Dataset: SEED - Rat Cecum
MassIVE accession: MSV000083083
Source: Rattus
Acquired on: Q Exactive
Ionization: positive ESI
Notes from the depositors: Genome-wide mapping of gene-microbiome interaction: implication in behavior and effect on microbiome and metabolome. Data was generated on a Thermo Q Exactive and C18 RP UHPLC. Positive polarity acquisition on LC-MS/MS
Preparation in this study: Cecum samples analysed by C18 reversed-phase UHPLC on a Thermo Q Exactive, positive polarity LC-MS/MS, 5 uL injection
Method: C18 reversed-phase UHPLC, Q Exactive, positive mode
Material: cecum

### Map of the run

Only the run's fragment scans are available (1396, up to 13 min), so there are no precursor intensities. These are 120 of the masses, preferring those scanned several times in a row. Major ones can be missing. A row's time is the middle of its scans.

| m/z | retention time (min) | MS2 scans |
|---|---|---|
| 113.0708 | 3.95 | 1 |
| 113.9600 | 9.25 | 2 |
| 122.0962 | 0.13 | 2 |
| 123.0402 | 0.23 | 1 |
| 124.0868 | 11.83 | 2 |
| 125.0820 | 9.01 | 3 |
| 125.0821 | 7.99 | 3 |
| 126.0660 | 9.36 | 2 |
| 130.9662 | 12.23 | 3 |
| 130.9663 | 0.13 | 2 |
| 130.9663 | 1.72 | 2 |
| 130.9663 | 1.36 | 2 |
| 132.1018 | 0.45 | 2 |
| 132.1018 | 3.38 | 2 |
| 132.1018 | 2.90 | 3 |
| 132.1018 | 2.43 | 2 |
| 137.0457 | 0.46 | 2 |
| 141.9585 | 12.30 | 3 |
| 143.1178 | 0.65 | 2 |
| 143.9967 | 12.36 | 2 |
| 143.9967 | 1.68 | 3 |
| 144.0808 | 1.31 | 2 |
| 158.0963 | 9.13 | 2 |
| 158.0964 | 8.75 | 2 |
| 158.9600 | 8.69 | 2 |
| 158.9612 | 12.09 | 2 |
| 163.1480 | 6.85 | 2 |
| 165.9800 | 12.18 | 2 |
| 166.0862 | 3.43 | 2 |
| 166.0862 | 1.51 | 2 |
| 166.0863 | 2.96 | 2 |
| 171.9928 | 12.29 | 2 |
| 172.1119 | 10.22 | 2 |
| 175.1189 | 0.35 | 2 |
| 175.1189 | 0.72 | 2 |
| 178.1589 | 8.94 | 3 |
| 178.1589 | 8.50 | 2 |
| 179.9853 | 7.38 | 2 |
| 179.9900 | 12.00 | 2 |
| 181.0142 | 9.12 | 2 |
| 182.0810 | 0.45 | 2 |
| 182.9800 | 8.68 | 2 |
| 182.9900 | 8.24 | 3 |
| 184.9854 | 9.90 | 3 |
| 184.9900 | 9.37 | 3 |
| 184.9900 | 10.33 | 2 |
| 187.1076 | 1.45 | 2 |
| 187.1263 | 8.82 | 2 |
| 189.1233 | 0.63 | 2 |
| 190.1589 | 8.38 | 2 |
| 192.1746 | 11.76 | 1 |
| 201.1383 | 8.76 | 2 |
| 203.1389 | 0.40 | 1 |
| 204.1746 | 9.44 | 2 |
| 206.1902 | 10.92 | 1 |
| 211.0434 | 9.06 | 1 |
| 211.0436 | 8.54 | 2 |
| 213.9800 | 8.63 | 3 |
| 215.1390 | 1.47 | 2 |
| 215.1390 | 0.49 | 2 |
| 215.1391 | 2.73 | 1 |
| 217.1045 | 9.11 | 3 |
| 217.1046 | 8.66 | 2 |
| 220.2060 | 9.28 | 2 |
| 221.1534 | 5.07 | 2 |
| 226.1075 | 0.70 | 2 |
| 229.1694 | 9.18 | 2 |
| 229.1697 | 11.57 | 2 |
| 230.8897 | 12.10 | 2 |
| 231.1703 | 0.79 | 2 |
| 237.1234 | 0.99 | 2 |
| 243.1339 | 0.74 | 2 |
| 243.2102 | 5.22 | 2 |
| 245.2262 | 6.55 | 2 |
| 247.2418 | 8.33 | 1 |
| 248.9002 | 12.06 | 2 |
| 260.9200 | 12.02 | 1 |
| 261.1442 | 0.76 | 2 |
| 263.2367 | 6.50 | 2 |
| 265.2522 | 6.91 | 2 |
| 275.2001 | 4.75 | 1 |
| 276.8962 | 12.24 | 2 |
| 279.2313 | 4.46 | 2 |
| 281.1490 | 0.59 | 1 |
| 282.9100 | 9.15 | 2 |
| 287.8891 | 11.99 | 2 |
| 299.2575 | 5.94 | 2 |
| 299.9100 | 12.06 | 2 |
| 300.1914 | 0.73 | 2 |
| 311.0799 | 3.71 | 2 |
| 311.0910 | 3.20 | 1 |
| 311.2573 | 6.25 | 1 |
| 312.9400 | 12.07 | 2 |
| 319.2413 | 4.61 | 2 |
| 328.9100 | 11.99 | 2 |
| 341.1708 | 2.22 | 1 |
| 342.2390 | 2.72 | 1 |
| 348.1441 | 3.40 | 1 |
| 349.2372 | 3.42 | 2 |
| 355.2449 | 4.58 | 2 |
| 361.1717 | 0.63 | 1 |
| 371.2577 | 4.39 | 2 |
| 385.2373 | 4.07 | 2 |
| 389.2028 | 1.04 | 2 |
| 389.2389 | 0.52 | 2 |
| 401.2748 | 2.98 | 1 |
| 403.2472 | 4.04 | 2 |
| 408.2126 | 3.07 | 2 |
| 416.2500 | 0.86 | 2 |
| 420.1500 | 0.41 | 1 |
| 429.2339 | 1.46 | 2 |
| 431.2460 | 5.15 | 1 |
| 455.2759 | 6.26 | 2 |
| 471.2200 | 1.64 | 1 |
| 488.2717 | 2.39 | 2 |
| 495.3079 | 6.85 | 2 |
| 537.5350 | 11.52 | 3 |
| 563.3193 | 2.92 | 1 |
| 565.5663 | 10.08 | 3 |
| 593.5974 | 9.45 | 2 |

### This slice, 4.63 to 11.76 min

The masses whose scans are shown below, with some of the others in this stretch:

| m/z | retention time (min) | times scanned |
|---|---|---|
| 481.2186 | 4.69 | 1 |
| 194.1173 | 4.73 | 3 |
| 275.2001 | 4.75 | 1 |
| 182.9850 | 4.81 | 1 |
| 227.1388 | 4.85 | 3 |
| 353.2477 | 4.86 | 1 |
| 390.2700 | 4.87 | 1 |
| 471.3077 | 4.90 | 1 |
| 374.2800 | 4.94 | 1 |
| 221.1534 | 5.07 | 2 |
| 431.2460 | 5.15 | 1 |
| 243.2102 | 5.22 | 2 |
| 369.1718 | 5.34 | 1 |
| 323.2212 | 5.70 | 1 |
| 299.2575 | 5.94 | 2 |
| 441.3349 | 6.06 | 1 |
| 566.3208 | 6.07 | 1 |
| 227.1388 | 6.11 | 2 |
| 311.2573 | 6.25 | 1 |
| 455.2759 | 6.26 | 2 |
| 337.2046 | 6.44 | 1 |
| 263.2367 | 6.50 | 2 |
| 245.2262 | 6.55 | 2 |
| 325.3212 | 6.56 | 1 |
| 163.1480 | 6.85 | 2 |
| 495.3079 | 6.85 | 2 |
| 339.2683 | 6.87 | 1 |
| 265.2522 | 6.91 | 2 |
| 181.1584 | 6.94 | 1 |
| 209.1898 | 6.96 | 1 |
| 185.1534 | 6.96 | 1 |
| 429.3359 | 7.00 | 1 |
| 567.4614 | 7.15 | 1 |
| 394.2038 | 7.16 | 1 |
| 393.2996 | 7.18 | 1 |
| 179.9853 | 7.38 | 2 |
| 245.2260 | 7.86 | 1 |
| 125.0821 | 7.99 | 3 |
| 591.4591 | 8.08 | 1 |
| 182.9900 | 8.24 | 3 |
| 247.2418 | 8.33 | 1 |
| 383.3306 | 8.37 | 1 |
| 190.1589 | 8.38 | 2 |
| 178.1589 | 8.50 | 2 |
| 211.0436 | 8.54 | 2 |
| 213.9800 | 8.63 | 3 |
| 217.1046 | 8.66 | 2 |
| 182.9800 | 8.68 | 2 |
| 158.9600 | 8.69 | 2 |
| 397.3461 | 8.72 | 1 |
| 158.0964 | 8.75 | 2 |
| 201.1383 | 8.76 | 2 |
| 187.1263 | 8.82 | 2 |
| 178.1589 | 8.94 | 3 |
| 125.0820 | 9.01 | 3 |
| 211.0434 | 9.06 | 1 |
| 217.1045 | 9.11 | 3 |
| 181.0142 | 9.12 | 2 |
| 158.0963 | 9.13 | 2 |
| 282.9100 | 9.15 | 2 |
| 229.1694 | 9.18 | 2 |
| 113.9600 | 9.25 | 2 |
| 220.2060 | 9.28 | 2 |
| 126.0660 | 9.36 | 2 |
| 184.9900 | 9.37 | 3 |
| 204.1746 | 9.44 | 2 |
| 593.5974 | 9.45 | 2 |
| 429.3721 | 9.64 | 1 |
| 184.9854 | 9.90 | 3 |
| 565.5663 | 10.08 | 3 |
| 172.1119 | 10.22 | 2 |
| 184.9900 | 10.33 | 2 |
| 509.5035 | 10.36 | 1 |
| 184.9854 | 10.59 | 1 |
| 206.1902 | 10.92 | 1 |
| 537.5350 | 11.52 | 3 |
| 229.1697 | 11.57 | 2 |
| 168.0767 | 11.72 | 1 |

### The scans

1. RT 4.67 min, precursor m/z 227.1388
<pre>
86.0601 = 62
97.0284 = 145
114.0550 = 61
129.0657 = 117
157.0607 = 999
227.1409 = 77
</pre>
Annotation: [M+H]+ of C11H18N2O3, probably pentobarbital, CCCC(C)C1(CC)C(=O)NC(=O)NC1=O.
Chance of each structure for C11H18N2O3 [M+H]+:
  pentobarbital, CCCC(C)C1(CC)C(=O)NC(=O)NC1=O (74%)
  other (26%)
Annotated peaks:
  86.0601: C4H8NO+
  97.0284: C5H5O2+
  114.0550: C5H8NO2+
  129.0657: C5H9N2O2+ (C6H10O lost)
  157.0607: C6H9N2O3+ from *C1(CC)C(=O)NC(=O)NC1=O
  227.1409: C11H19N2O3+ (precursor)

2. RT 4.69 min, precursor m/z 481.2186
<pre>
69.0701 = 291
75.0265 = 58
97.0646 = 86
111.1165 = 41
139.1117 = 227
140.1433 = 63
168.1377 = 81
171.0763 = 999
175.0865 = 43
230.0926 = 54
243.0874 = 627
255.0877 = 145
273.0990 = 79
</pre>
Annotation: By mass alone: 171.0763 C7H11N2O3+, 140.1433 C9H18N+, 139.1117 C9H15O+, 97.0646 C6H9O+, 69.0701 C5H9+. Tentative formulas, best first: C24H29N6O5+ 0.15.

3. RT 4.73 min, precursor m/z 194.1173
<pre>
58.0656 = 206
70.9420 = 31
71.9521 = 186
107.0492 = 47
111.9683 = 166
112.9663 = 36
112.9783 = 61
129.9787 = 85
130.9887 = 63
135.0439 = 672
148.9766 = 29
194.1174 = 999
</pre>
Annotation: Likely formula C11H16NO2 ([M]+, ion C11H16NO2+).
Chance of each structure for C11H16NO2 [M]+:
  (4-carboxyphenyl)methyl-trimethylazanium, C[N+](C)(C)Cc1ccc(C(=O)O)cc1 (48%)
  (3-carboxyphenyl)methyl-trimethylazanium, C[N+](C)(C)Cc1cccc(C(=O)O)c1 (3%)
  other (49%)
Annotated peaks:
  58.0656: C3H8N+
  107.0492: C7H7O+ (C4H9NO lost)
  135.0439: C8H7O2+ (C3H9N lost)
  194.1174: C11H16NO2+ (precursor)

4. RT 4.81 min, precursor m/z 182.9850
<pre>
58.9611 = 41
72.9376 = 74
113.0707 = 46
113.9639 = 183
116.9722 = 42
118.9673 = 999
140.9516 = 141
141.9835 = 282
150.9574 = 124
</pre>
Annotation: Reads as inorganic or metal-containing ion.

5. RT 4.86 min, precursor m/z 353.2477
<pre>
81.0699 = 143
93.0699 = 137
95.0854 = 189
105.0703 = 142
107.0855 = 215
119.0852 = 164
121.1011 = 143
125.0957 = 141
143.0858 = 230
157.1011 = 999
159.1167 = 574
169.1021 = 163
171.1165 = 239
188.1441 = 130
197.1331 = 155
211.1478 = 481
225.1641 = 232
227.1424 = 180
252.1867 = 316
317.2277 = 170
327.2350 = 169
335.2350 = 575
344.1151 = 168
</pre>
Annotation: Ion formula probably C24H33O2+.
Annotated peaks:
  81.0699: C6H9+
  93.0699: C7H9+
  95.0854: C7H11+
  105.0703: C8H9+
  107.0855: C8H11+
  119.0852: C9H11+
  121.1011: C9H13+
  125.0957: C8H13O+
  143.0858: C11H11+
  157.1011: C12H13+
  159.1167: C12H15+
  169.1021: C13H13+
  171.1165: C13H15+
  197.1331: C15H17+
  211.1478: C16H19+
  225.1641: C17H21+
  227.1424: C16H19O+
  252.1867: C19H24+•

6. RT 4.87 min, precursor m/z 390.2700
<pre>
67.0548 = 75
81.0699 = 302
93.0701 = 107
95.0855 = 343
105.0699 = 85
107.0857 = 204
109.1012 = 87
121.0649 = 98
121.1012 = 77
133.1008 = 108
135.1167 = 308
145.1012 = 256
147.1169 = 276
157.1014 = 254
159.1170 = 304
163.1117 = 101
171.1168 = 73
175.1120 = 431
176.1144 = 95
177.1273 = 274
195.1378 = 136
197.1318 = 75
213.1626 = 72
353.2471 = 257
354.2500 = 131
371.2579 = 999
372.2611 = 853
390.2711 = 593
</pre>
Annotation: Composition C24H37O4+; not identified further. The selected precursor is its M+1 isotope peak.

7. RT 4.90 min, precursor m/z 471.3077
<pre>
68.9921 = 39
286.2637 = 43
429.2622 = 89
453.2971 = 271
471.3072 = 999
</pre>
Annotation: Ion formula probably C27H44NaO5+.
Annotated peaks:
  429.2622: C24H38NaO5+ (C3H6 lost)
  453.2971: C27H42NaO4+ (H2O lost)
  471.3072: C27H44NaO5+ (precursor)

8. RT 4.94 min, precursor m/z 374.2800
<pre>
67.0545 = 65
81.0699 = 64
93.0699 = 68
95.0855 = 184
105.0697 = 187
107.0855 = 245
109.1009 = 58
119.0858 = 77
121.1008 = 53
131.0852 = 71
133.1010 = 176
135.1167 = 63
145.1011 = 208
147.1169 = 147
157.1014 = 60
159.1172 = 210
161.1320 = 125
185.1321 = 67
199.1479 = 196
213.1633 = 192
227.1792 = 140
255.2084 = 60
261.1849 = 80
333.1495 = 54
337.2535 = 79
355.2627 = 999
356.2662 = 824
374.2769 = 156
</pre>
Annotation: By mass alone: 161.1320 C12H17+, 159.1172 C12H15+, 157.1014 C12H13+, 147.1169 C11H15+, 145.1011 C11H13+, 135.1167 C10H15+, 133.1010 C10H13+, 131.0852 C10H11+, 121.1008 C9H13+, 119.0858 C9H11+, 109.1009 C8H13+, 107.0855 C8H11+, 105.0697 C8H9+, 95.0855 C7H11+, 93.0699 C7H9+, 81.0699 C6H9+, 67.0545 C5H7+.

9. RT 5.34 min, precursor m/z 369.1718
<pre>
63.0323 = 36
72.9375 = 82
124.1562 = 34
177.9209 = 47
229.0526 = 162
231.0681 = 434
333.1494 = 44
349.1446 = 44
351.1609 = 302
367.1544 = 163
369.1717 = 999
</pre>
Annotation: Probably not a sample metabolite as such: iron adduct ion, FeC18H33O4+.

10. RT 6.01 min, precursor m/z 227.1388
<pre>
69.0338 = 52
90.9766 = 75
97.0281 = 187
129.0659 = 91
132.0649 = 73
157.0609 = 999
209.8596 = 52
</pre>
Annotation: [M+H]+ of C11H18N2O3, probably pentobarbital, CCCC(C)C1(CC)C(=O)NC(=O)NC1=O.
Chance of each structure for C11H18N2O3 [M+H]+:
  pentobarbital, CCCC(C)C1(CC)C(=O)NC(=O)NC1=O (73%)
  other (27%)
Annotated peaks:
  69.0338: C4H5O+
  97.0281: C5H5O2+
  129.0659: C5H9N2O2+ (C6H10O lost)
  132.0649: C5H10NO3+ (C6H9N lost)
  157.0609: C6H9N2O3+ from *C1(CC)C(=O)NC(=O)NC1=O

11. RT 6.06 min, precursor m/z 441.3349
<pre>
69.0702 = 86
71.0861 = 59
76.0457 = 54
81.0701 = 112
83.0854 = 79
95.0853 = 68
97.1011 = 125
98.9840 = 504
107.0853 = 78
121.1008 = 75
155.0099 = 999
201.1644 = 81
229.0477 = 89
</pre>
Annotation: Ion formula probably C29H45O3+. This scan alone may not settle the call. Some main peaks are unassigned, so the spectrum may be mixed.

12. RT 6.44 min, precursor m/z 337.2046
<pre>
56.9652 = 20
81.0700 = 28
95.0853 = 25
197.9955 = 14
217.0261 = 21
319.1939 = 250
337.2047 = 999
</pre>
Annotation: Neutral losses: H2O to 319.1939. By mass alone: 95.0853 C7H11+, 81.0700 C6H9+. Tentative formulas, best first: C19H30ClN2O+ 0.14.

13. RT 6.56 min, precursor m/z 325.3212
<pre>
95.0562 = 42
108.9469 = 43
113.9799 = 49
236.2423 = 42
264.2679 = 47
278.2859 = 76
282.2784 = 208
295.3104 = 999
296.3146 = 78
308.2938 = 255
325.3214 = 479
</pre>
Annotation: Composition C20H41N2O+; not identified further.
Annotated peaks:
  264.2679: C18H34N+ (C2H7NO lost)
  282.2784: C18H36NO+ (C2H5N lost)
  295.3104: C19H39N2+ (CH2O lost)
  308.2938: C20H38NO+ (NH3 lost)
  325.3214: C20H41N2O+ (precursor)

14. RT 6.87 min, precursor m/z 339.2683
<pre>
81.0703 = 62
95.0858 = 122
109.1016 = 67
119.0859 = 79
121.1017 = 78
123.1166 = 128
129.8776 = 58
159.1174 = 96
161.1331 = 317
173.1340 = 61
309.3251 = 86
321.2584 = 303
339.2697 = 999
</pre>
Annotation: Composition C24H35O+; not identified further.
Annotated peaks:
  81.0703: C6H9+
  95.0858: C7H11+
  109.1016: C8H13+
  119.0859: C9H11+
  121.1017: C9H13+
  123.1166: C9H15+
  159.1174: C12H15+
  161.1331: C12H17+
  321.2584: C24H33+ (H2O lost)
  339.2697: C24H35O+ (precursor)

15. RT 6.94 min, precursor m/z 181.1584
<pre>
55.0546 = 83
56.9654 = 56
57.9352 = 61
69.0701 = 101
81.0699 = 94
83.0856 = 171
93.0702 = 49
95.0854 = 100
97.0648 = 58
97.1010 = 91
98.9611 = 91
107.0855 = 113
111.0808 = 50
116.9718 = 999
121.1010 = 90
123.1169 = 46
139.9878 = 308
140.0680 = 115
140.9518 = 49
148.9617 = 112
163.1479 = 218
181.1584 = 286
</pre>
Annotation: Composition C12H21O+; not identified further. Some main peaks are unassigned, so the spectrum may be mixed.

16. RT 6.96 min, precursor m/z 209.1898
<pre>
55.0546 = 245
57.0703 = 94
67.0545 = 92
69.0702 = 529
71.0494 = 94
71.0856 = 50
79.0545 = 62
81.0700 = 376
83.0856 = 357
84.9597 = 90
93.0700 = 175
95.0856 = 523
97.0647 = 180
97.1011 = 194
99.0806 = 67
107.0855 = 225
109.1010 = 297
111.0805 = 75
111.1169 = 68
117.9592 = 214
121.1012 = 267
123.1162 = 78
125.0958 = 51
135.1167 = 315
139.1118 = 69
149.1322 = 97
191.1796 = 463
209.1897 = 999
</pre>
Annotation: Composition C14H25O+; not identified further.
Annotated peaks:
  55.0546: C4H7+
  57.0703: C4H9+
  67.0545: C5H7+
  69.0702: C5H9+
  71.0494: C4H7O+
  71.0856: C5H11+
  79.0545: C6H7+
  81.0700: C6H9+
  83.0856: C6H11+
  93.0700: C7H9+
  95.0856: C7H11+
  97.0647: C6H9O+
  97.1011: C7H13+
  99.0806: C6H11O+
  107.0855: C8H11+
  109.1010: C8H13+
  111.0805: C7H11O+ (C7H14 lost)
  111.1169: C8H15+ (C6H10O lost)
  121.1012: C9H13+ (C5H12O lost)
  123.1162: C9H15+ (C5H10O lost)
  125.0958: C8H13O+ (C6H12 lost)
  135.1167: C10H15+ (C4H10O lost)
  139.1118: C9H15O+ (C5H10 lost)
  149.1322: C11H17+ (C3H8O lost)
  191.1796: C14H23+ (H2O lost)
  209.1897: C14H25O+ (precursor)

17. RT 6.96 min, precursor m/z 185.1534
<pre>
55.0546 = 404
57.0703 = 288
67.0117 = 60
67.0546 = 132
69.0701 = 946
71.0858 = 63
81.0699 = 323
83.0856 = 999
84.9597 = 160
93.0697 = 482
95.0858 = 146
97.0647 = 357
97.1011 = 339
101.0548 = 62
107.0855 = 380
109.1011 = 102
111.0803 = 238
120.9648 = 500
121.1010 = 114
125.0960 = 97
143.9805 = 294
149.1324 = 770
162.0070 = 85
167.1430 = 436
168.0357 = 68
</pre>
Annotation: Tentative: delta-Undecalactone (C11H20O2, [M+H]+), CCCCCCC1CCCC(=O)O1, or a close isomer. Ambiguous: gamma-Undecalactone (CCCCCCCC1CCC(=O)O1) fits too.
Annotated peaks:
  81.0699: C6H9+
  83.0856: C6H11+
  93.0697: C7H9+
  95.0858: C7H11+ (C4H10O2 lost)
  97.0647: C6H9O+ (C5H12O lost)
  107.0855: C8H11+
  109.1011: C8H13+ (C3H8O2 lost)
  111.0803: C7H11O+ (C4H10O lost)
  121.1010: C9H13+
  125.0960: C8H13O+ (C3H8O lost)
  149.1324: C11H17+ (2 H2O lost)
  167.1430: C11H19O+ (H2O lost)

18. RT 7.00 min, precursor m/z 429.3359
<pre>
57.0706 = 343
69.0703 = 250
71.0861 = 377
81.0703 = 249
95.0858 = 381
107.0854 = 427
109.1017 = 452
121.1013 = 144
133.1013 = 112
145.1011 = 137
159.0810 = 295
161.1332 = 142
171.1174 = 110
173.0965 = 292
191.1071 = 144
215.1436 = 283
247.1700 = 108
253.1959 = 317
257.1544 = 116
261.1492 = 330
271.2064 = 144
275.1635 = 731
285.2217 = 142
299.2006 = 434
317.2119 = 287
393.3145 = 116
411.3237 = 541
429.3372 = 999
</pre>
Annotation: Likely formula C28H44O3 ([M+H]+, ion C28H45O3+).
Chance of each structure for C28H44O3 [M+H]+:
  Ergosterol peroxide, CC(C)C(C)C=CC(C)C1CCC2C1(C)CCC1C23C=CC2(CC(O)CCC12C)OO3 (28%)
  3beta,5alpha-dihydroxyergosta-7,22-dien-6-one, CC(C)C(C)C=CC(C)C1CCC2C3=CC(=O)C4(O)CC(O)CCC4(C)C3CCC21C (4%)
  other (68%)
Annotated peaks:
  57.0706: C4H9+
  69.0703: C5H9+
  71.0861: C5H11+
  81.0703: C6H9+
  95.0858: C7H11+
  107.0854: C8H11+
  109.1017: C8H13+
  121.1013: C9H13+
  133.1013: C10H13+
  145.1011: C11H13+
  159.0810: C11H11O+
  161.1332: C12H17+
  171.1174: C13H15+
  173.0965: C12H13O+
  191.1071: C12H15O2+
  215.1436: C15H19O+
  247.1700: C16H23O2+
  257.1544: C17H21O2+
  261.1492: C16H21O3+
  271.2064: C19H27O+
  275.1635: C17H23O3+
  285.2217: C20H29O+
  299.2006: C20H27O2+
  317.2119: C20H29O3+
  393.3145: C28H41O+ (2 H2O lost)
  429.3372: C28H45O3+ (precursor)

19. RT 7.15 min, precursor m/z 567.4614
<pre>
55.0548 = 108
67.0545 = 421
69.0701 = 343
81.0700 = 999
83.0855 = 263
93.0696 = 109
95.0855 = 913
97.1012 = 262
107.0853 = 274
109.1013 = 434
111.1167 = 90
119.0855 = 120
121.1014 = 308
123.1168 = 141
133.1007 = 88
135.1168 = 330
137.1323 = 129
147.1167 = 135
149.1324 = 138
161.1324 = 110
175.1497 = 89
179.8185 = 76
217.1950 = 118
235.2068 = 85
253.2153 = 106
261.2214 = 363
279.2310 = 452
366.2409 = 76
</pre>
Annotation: Ion formula probably C34H63O6+.
Annotated peaks:
  55.0548: C4H7+
  67.0545: C5H7+
  69.0701: C5H9+
  81.0700: C6H9+
  83.0855: C6H11+
  93.0696: C7H9+
  95.0855: C7H11+
  97.1012: C7H13+
  107.0853: C8H11+
  109.1013: C8H13+
  111.1167: C8H15+
  119.0855: C9H11+
  121.1014: C9H13+
  123.1168: C9H15+
  133.1007: C10H13+
  135.1168: C10H15+
  137.1323: C10H17+
  147.1167: C11H15+
  149.1324: C11H17+
  161.1324: C12H17+
  217.1950: C16H25+
  253.2153: C16H29O2+
  261.2214: C18H29O+
  279.2310: C18H31O2+

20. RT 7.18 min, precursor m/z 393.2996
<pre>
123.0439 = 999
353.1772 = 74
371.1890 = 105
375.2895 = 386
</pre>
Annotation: Likely formula C24H40O4 ([M+H]+, ion C24H41O4+).
Chance of each structure for C24H40O4 [M+H]+:
  O=C(O)CCCCCCCCCCCCCCCCCc1cc(O)cc(O)c1 (in silico) (7%)
  Dihydromerulinic acid A, CCCCCCCCCCCCCCCCCc1cc(O)cc(O)c1C(=O)O (6%)
  18-(2,6-dihydroxyphenyl)octadecanoic acid, O=C(O)CCCCCCCCCCCCCCCCCc1c(O)cccc1O (3%)
  other (84%)
Annotated peaks:
  123.0439: C7H7O2+
  375.2895: C24H39O3+ (H2O lost)

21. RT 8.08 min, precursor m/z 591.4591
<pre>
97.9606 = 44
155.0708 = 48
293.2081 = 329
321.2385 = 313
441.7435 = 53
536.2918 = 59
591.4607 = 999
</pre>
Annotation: Ion formula probably C34H64NaO6+.

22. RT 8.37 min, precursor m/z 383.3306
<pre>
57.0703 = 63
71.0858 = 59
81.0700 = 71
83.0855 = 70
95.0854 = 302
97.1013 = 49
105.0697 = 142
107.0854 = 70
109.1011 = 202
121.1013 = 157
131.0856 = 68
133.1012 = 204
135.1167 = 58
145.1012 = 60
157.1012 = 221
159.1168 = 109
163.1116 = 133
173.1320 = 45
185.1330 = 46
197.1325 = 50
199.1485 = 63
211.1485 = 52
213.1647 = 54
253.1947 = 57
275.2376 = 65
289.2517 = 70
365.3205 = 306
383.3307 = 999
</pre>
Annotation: Composition C27H43O+; not identified further. Class: Steroids and steroid derivatives.
Annotated peaks:
  57.0703: C4H9+
  71.0858: C5H11+
  81.0700: C6H9+
  83.0855: C6H11+
  95.0854: C7H11+
  97.1013: C7H13+
  105.0697: C8H9+
  107.0854: C8H11+
  109.1011: C8H13+
  121.1013: C9H13+
  131.0856: C10H11+
  133.1012: C10H13+
  135.1167: C10H15+
  145.1012: C11H13+
  157.1012: C12H13+
  159.1168: C12H15+
  163.1116: C11H15O+
  173.1320: C13H17+
  185.1330: C14H17+
  197.1325: C15H17+
  199.1485: C15H19+
  211.1485: C16H19+
  253.1947: C19H25+
  275.2376: C19H31O+
  289.2517: C20H33O+ (C7H10 lost)
  365.3205: C27H41+ (H2O lost)
  383.3307: C27H43O+ (precursor)

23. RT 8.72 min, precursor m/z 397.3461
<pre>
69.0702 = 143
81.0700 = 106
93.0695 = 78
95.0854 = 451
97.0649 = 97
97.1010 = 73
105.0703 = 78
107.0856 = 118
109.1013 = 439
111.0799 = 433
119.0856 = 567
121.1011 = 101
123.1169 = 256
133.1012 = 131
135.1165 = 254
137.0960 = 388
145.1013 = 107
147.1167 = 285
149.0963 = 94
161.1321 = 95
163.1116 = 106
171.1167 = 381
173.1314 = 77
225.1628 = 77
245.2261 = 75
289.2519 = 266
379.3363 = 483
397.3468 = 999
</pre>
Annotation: Composition C28H45O+; not identified further. Class: Steroids and steroid derivatives.
Annotated peaks:
  69.0702: C5H9+
  81.0700: C6H9+
  93.0695: C7H9+
  95.0854: C7H11+
  97.0649: C6H9O+
  97.1010: C7H13+
  105.0703: C8H9+
  107.0856: C8H11+
  109.1013: C8H13+
  111.0799: C7H11O+
  119.0856: C9H11+
  121.1011: C9H13+
  123.1169: C9H15+
  133.1012: C10H13+
  135.1165: C10H15+
  137.0960: C9H13O+
  145.1013: C11H13+
  147.1167: C11H15+
  149.0963: C10H13O+
  161.1321: C12H17+
  163.1116: C11H15O+
  171.1167: C13H15+
  173.1314: C13H17+
  225.1628: C17H21+
  245.2261: C18H29+
  289.2519: C20H33O+
  379.3363: C28H43+ (H2O lost)
  397.3468: C28H45O+ (precursor)

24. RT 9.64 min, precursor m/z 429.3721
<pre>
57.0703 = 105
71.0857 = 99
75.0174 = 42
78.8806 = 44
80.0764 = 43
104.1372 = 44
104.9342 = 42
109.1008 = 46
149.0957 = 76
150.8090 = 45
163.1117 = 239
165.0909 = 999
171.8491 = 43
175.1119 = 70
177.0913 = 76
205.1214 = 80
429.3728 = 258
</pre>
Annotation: Ion formula probably C29H49O2+.
Annotated peaks:
  57.0703: C4H9+
  71.0857: C5H11+
  109.1008: C8H13+
  149.0957: C10H13O+
  163.1117: C11H15O+
  165.0909: C10H13O2+
  175.1119: C12H15O+
  177.0913: C11H13O2+
  205.1214: C13H17O2+
  429.3728: C29H49O2+ (precursor)

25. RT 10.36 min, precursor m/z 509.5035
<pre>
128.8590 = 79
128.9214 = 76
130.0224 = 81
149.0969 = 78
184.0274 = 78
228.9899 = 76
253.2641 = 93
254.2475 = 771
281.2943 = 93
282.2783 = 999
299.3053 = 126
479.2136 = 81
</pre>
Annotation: Likely formula C32H64N2O2 ([M+H]+, ion C32H65N2O2+).
Chance of each structure for C32H64N2O2 [M+H]+:
  N-[2-(tetradecanoylamino)ethyl]hexadecanamide, CCCCCCCCCCCCCCCC(=O)NCCNC(=O)CCCCCCCCCCCCC (50%)
  other (50%)
Annotated peaks:
  149.0969: C10H13O+
  253.2641: C16H33N2+
  254.2475: C16H32NO+
  281.2943: C18H37N2+
  282.2783: C18H36NO+
  299.3053: C18H39N2O+

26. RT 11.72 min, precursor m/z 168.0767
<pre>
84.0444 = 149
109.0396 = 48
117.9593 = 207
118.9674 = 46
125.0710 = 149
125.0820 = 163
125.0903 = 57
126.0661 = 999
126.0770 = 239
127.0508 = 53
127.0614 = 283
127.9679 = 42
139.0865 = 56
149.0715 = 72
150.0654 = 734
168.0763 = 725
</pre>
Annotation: Likely formula C7H9N3O2 ([M+H]+, ion C7H10N3O2+).
Chance of each structure for C7H9N3O2 [M+H]+:
  N-(6-methoxypyrimidin-4-yl)acetamide, COc1cc(NC(C)=O)ncn1 (9%)
  N-(4-methyl-6-oxo-1H-pyrimidin-2-yl)acetamide, CC(=O)Nc1nc(C)cc(=O)[nH]1 (4%)
  other (87%)
Annotated peaks:
  84.0444: C4H6NO+ (C3H4N2O lost)
  109.0396: C5H5N2O+ (C2H5NO lost)
  125.0710: C6H9N2O+ (HNCO lost)
  126.0661: C5H8N3O+ (C2H2O lost)
  127.0508: C5H7N2O2+ (C2H3N lost)
  150.0654: C7H8N3O+ (H2O lost)
  168.0763: C7H10N3O2+ (precursor)

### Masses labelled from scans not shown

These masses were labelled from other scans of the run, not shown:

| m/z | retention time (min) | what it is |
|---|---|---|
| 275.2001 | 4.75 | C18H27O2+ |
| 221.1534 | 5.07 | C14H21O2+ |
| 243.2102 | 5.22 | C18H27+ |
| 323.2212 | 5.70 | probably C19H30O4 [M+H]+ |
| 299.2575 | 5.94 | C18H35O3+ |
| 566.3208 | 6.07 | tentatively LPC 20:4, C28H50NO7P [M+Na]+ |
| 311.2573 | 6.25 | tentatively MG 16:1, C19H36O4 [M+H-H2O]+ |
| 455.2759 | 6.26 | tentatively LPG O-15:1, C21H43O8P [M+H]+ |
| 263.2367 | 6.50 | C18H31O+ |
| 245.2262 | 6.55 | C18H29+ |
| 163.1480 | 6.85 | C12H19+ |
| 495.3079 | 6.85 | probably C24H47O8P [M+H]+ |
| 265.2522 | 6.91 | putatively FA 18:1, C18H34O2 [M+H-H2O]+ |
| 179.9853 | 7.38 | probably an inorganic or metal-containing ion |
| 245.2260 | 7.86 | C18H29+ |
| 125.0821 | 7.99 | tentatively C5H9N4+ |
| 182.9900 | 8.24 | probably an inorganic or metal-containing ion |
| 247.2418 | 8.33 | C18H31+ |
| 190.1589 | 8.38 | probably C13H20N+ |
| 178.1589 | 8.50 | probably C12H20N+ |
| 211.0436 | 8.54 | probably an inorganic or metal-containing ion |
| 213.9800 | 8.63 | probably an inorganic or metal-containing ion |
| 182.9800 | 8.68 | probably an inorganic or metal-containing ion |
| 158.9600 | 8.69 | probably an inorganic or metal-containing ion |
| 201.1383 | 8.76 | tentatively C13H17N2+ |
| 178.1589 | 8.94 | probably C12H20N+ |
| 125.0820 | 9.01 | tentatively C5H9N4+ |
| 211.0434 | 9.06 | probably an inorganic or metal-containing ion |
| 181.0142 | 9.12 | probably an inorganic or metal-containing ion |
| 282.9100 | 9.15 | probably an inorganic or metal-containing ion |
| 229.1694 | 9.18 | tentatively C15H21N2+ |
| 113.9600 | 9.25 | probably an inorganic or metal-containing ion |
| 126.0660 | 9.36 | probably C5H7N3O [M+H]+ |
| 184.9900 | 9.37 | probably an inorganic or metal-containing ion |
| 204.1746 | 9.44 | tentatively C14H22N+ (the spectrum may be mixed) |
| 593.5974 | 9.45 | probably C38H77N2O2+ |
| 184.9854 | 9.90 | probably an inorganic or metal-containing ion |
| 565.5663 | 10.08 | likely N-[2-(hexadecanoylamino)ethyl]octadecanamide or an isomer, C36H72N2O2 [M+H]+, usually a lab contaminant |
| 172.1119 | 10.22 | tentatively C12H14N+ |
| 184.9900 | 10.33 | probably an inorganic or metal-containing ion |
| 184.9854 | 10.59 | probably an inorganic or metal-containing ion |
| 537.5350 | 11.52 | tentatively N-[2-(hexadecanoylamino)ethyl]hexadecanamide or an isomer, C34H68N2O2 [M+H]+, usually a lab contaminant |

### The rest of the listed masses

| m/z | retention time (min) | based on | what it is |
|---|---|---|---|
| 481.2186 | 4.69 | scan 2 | unlabelled |
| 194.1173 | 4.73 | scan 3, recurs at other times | probably C11H16NO2 [M]+ (perhaps background, or a peak's tail) |
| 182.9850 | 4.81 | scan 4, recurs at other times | probably an inorganic or metal-containing ion (perhaps background, or a peak's tail) |
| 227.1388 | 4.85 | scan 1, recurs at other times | likely pentobarbital, C11H18N2O3 [M+H]+ (perhaps background, or a peak's tail) |
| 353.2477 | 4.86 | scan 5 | tentatively C24H33O2+ |
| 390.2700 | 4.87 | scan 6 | perhaps an isotope peak of C24H37O4+ |
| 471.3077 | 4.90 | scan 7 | tentatively C27H44NaO5+ |
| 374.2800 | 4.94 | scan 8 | unlabelled |
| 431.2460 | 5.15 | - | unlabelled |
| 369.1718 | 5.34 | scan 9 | probably an iron adduct ion |
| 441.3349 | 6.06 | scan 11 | tentatively C29H45O3+ (the spectrum may be mixed) |
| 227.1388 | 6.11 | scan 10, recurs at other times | likely pentobarbital, C11H18N2O3 [M+H]+ (perhaps background, or a peak's tail) |
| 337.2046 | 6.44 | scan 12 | unlabelled |
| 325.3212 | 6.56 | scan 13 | C20H41N2O+ |
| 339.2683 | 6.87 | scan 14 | C24H35O+ |
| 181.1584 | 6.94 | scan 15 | probably C12H21O+ (the spectrum may be mixed) |
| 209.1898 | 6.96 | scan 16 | C14H25O+ |
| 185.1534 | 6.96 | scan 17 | tentatively delta-Undecalactone or an isomer, C11H20O2 [M+H]+ |
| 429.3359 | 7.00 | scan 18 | probably C28H44O3 [M+H]+ |
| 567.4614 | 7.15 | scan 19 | tentatively C34H63O6+ |
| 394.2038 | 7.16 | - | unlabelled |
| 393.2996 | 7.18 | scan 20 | probably C24H40O4 [M+H]+ |
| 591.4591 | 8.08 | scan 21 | tentatively C34H64NaO6+ |
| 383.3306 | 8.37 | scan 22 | C27H43O+ |
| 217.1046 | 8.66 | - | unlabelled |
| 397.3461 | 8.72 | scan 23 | C28H45O+ |
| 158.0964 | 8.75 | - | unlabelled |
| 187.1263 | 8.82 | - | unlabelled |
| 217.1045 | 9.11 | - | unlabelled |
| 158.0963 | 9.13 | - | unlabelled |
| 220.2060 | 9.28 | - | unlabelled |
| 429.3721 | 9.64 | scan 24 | tentatively C29H49O2+ |
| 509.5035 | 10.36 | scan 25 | probably C32H64N2O2 [M+H]+ |
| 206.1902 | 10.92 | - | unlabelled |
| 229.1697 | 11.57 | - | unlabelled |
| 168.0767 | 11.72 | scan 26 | probably C7H9N3O2 [M+H]+ |